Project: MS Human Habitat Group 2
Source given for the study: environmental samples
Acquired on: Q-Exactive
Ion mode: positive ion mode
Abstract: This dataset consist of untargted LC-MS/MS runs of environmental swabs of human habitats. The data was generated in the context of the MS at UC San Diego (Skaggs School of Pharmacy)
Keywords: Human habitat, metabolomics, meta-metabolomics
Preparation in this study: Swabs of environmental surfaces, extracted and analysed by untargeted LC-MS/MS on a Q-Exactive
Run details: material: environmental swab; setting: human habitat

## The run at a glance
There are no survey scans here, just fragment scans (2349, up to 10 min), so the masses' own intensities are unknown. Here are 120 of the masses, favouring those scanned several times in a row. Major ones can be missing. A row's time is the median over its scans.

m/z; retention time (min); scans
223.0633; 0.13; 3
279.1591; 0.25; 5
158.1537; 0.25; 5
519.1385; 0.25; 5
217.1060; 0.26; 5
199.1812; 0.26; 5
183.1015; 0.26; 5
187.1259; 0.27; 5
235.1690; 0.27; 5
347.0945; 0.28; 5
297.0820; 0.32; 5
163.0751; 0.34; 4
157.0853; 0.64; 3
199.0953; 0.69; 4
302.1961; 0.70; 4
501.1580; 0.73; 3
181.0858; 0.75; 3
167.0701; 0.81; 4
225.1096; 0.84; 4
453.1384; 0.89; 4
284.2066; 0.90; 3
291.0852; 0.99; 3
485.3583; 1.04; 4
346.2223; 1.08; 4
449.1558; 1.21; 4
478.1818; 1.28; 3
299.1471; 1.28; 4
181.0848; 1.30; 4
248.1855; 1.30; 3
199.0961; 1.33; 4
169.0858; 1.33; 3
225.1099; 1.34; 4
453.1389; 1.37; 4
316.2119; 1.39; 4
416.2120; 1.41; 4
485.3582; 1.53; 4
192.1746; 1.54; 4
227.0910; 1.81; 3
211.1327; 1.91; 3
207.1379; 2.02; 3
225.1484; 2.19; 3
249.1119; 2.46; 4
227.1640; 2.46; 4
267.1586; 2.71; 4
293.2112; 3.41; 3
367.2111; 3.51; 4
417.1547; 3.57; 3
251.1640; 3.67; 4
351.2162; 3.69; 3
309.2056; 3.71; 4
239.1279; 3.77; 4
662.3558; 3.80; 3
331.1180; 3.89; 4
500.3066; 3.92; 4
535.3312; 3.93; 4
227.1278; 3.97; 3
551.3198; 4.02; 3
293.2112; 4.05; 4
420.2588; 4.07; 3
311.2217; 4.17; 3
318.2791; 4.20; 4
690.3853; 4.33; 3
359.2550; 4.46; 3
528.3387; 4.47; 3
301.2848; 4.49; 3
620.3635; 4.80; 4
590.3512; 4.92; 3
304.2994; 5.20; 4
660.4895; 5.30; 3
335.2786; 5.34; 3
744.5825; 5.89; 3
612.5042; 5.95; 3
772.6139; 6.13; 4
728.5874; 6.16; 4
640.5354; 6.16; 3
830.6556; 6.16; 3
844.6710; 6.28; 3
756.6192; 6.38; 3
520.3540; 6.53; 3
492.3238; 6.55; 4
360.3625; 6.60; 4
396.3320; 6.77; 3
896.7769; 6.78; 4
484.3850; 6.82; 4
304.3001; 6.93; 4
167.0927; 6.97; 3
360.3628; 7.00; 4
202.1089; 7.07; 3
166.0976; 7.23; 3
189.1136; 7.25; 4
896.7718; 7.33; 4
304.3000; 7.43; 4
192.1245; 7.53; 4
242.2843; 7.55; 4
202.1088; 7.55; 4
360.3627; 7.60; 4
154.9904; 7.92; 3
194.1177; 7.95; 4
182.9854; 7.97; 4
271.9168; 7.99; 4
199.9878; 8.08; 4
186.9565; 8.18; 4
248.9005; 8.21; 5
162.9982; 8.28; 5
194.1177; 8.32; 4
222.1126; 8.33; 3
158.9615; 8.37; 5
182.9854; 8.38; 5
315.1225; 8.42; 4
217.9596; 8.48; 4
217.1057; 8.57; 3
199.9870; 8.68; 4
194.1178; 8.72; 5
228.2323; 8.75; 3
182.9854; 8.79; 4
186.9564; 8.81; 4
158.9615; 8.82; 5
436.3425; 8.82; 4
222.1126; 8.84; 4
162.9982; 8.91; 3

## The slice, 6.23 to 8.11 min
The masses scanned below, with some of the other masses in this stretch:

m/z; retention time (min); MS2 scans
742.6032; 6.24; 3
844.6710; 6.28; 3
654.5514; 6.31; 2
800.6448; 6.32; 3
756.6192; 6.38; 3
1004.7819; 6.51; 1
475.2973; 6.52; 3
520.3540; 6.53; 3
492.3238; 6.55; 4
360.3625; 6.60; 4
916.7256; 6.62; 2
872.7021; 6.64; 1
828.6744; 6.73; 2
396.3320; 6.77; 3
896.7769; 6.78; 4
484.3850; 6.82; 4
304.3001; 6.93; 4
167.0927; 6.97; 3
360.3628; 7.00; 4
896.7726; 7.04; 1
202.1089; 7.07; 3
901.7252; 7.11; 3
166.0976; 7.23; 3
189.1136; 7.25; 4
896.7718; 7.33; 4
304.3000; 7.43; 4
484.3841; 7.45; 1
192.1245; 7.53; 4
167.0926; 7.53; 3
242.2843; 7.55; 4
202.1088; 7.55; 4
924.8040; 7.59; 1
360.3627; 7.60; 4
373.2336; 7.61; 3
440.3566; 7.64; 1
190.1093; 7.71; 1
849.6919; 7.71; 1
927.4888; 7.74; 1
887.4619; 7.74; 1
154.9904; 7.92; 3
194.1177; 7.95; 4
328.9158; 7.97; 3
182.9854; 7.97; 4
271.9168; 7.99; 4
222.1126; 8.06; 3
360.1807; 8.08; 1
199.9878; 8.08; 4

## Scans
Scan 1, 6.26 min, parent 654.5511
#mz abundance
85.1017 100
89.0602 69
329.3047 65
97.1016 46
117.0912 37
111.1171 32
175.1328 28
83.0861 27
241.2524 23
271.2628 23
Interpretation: Ion C35H76NO9+, likely [M+NH4]+ of C35H72O9; structure open. Class: Organooxygen compounds.
Assigned peaks: m/z 83.0861 C6H11+; m/z 85.1017 C6H13+; m/z 97.1016 C7H13+; m/z 111.1171 C8H15+; m/z 117.0912 C6H13O2+; m/z 175.1328 C9H19O3+; m/z 241.2524 C16H33O+; m/z 271.2628 C17H35O2+; m/z 329.3047 C20H41O3+
Ranked candidates for C35H72O9 [M+NH4]+: CCCCCCCCCCCCCCOCCOCCOCCOC(C)COC(C)COC(C)COC(C)COC(C)CO (in silico) (0.12); not listed (0.88)

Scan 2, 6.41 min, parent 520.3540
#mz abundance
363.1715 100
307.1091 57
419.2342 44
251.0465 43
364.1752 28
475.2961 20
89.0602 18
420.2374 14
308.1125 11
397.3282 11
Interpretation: Tentatively bis(2,4-ditert-butylphenyl) ethyl phosphate, CCOP(=O)(Oc1ccc(C(C)(C)C)cc1C(C)(C)C)Oc1ccc(C(C)(C)C)cc1C(C)(C)C (C30H47O4P, [M+NH4]+).
Assigned peaks: m/z 251.0465 C12H12O4P+; m/z 307.1091 C16H20O4P+; m/z 363.1715 C20H28O4P+; m/z 419.2342 C24H36O4P+; m/z 475.2961 C28H44O4P+ (loss of C2H7N)
Ranked candidates for C30H47O4P [M+NH4]+: bis(2,4-ditert-butylphenyl) ethyl phosphate, CCOP(=O)(Oc1ccc(C(C)(C)C)cc1C(C)(C)C)Oc1ccc(C(C)(C)C)cc1C(C)(C)C (0.66); not listed (0.34)

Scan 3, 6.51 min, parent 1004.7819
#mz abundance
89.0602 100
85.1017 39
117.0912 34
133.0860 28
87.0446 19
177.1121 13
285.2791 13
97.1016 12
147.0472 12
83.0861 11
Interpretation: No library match. Formula: undetermined. Small ions: 117.0912 C6H13O2+, 97.1016 C7H13+, 89.0602 C4H9O2+, 87.0446 C4H7O2+, 85.1017 C6H13+, 83.0861 C6H11+.

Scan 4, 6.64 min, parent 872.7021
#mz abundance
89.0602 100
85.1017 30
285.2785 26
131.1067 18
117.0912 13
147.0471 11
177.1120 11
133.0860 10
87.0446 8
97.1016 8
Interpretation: Ion C46H98NO13+, likely [M+NH4]+ of C46H94O13; structure open. Class: Organooxygen compounds.
Assigned peaks: m/z 85.1017 C6H13+; m/z 87.0446 C4H7O2+; m/z 97.1016 C7H13+; m/z 117.0912 C6H13O2+; m/z 131.1067 C7H15O2+; m/z 285.2785 C18H37O2+
Ranked candidates for C46H94O13 [M+NH4]+: CCCCCCCCCCCCCCCCOCCOCCOCCOCCOCCOCCOCCOCCOCCOCCOCCOCCOCCCCCC (0.08); CCCCCCCCCCCCCCCCOCC(C)OCC(C)OCC(C)OCC(C)OCC(C)OCC(C)OCCOCCOCCOCCOCCOCCO (in silico) (0.04); not listed (0.88)

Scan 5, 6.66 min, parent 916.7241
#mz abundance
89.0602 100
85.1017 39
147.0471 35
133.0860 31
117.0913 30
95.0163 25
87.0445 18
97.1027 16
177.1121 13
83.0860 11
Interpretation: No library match. Formula: undetermined. Small ions: 117.0913 C6H13O2+, 89.0602 C4H9O2+, 87.0445 C4H7O2+, 85.1017 C6H13+, 83.0860 C6H11+.

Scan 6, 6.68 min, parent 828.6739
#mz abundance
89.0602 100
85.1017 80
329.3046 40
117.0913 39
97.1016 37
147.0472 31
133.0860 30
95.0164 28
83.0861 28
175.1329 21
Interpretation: Best ion formula, uncertain: C44H94NO12+.
Assigned peaks: m/z 83.0861 C6H11+; m/z 85.1017 C6H13+; m/z 97.1016 C7H13+; m/z 117.0913 C6H13O2+; m/z 175.1329 C9H19O3+; m/z 329.3046 C20H41O3+

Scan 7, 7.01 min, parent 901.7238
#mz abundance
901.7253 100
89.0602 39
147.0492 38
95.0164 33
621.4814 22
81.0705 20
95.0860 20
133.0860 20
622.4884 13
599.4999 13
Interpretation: The ion is C57H98NaO6+. This scan alone may not settle the call.

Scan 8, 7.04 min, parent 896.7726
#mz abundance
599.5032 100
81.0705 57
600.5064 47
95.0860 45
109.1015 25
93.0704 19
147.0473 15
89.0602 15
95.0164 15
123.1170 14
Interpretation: triacylglycerol; TG 54:6; C57H98O6; [M+NH4]+.
Assigned peaks: m/z 81.0705 C6H9+; m/z 93.0704 C7H9+; m/z 95.0860 C7H11+; m/z 109.1015 C8H13+; m/z 123.1170 C9H15+; m/z 599.5032 C39H67O4+

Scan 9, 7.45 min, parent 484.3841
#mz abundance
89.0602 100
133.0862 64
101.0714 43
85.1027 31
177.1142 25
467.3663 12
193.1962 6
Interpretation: Best ion formula, uncertain: C24H54NO8+. The call may need more than this one scan.
Assigned peaks: m/z 89.0602 C4H9O2+; m/z 177.1142 C11H15NO+•; m/z 193.1962 C14H25+

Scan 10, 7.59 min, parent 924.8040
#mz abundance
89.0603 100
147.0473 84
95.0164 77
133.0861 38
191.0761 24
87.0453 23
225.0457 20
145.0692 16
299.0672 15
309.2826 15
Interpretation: Best ion formula, uncertain: C57H107NNaO6+. This ion alone may not settle the call.

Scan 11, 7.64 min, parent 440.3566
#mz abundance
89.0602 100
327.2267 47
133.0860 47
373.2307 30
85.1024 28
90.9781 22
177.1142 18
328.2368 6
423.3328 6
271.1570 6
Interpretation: Ion C22H50NO7+, likely [M+NH4]+ of C22H46O7; structure open. Class: Organooxygen compounds.
Assigned peaks: m/z 89.0602 C4H9O2+; m/z 177.1142 C11H15NO+•; m/z 423.3328 C22H47O7+ (loss of NH3)
Ranked candidates for C22H46O7 [M+NH4]+: CCCCCCCCCCOCCOCCOCCOCCOCCOCCO (0.32); CC(C)CCCCCCCOCCOCCOCCOCCOCCOCCO (0.04); not listed (0.64)

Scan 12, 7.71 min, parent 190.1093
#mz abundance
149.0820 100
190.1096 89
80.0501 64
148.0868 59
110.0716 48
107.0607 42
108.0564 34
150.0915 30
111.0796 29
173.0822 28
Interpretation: Best ion formula, uncertain: C9H12N5+. This scan alone may not settle the call.
Assigned peaks: m/z 80.0501 C5H6N+; m/z 107.0607 C6H7N2+ (loss of C3H5N3); m/z 108.0564 C5H6N3+ (loss of C4H6N2); m/z 110.0716 C5H8N3+ (loss of C4H4N2); m/z 148.0868 C8H10N3+ (loss of CH2N2); m/z 149.0820 C7H9N4+ (loss of C2H3N); m/z 173.0822 C9H9N4+ (loss of NH3); m/z 190.1096 C9H12N5+ (precursor)

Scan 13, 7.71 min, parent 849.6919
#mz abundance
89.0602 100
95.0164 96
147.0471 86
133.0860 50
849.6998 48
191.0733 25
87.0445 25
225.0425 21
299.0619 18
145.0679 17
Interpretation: Ion C53H94NaO6+, likely [M+Na]+ of C53H94O6; structure open. Much of the strong signal is not assigned to this ion.

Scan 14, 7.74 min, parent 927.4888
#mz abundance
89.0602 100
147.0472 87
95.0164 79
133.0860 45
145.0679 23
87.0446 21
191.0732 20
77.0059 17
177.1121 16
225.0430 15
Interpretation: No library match. Formula: undetermined. Small ions: 89.0602 C4H9O2+, 87.0446 C4H7O2+.

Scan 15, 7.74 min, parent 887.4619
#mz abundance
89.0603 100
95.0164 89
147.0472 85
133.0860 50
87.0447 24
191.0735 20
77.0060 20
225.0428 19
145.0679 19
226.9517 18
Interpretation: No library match. Formula: undetermined. Small ions: 89.0603 C4H9O2+, 87.0447 C4H7O2+.

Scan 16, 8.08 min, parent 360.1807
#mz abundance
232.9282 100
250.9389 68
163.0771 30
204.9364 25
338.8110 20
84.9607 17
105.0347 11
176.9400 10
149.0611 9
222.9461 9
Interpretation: Best ion formula, uncertain: C20H26NO5+. Much of the strong signal is not assigned to this ion.

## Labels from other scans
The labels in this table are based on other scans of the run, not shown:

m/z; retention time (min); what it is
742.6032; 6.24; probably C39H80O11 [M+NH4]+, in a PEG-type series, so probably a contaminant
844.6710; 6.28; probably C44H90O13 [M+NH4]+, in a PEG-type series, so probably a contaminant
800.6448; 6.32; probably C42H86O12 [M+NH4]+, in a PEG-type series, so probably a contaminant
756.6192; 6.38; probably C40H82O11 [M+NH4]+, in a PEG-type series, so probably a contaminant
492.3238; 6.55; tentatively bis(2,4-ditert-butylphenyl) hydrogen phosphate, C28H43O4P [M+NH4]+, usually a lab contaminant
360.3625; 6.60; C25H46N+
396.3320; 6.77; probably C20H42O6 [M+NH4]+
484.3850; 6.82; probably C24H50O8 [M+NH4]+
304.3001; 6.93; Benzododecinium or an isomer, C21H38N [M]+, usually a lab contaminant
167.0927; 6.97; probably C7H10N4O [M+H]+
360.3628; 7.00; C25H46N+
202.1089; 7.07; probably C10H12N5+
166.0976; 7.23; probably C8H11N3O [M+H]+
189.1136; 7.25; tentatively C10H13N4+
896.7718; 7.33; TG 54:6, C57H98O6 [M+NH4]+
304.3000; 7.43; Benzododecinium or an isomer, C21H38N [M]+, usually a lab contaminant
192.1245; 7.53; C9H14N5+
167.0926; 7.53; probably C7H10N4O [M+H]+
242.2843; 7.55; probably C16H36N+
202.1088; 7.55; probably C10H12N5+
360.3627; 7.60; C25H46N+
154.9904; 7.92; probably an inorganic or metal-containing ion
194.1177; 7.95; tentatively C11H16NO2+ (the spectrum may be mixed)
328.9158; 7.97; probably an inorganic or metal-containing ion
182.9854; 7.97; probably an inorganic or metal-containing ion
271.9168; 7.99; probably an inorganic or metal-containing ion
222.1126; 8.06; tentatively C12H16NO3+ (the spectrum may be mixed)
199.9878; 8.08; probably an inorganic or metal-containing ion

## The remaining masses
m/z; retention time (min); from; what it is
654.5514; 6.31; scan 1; probably C35H72O9 [M+NH4]+, in a PEG-type series, so probably a contaminant
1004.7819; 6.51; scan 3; unlabelled
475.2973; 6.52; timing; probably [M+H]+ of the molecule that gives 492.3238 (C28H43O4P), usually a lab contaminant
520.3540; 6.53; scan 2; tentatively bis(2,4-ditert-butylphenyl) ethyl phosphate, C30H47O4P [M+NH4]+, usually a lab contaminant
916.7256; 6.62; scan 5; unlabelled
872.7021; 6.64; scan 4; probably C46H94O13 [M+NH4]+
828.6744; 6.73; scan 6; tentatively C44H94NO12+
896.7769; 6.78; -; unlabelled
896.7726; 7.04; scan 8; TG 54:6, C57H98O6 [M+NH4]+
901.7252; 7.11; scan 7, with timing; probably [M+Na]+ of the molecule that gives 896.7726 (TG 54:6)
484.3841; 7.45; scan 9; tentatively C24H54NO8+
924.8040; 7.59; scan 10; tentatively C57H107NNaO6+
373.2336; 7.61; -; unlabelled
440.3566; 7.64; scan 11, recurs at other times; probably C22H46O7 [M+NH4]+ (perhaps background, or a peak's tail)
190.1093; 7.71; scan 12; tentatively C9H12N5+
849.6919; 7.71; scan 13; probably C53H94O6 [M+Na]+ (the spectrum may be mixed)
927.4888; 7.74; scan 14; unlabelled
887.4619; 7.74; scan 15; unlabelled
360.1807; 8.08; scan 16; tentatively C20H26NO5+ (the spectrum may be mixed)

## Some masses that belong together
- At 6.55 min, 2 masses probably come from one molecule, tentatively bis(2,4-ditert-butylphenyl) hydrogen phosphate (C28H43O4P), usually a lab contaminant: 492.3238 [M+NH4]+ and 475.2973 [M+H]+.
- At 7.04 min, 2 masses probably come from one molecule, TG 54:6 (C57H98O6): 896.7726 [M+NH4]+ and 901.7252 [M+Na]+.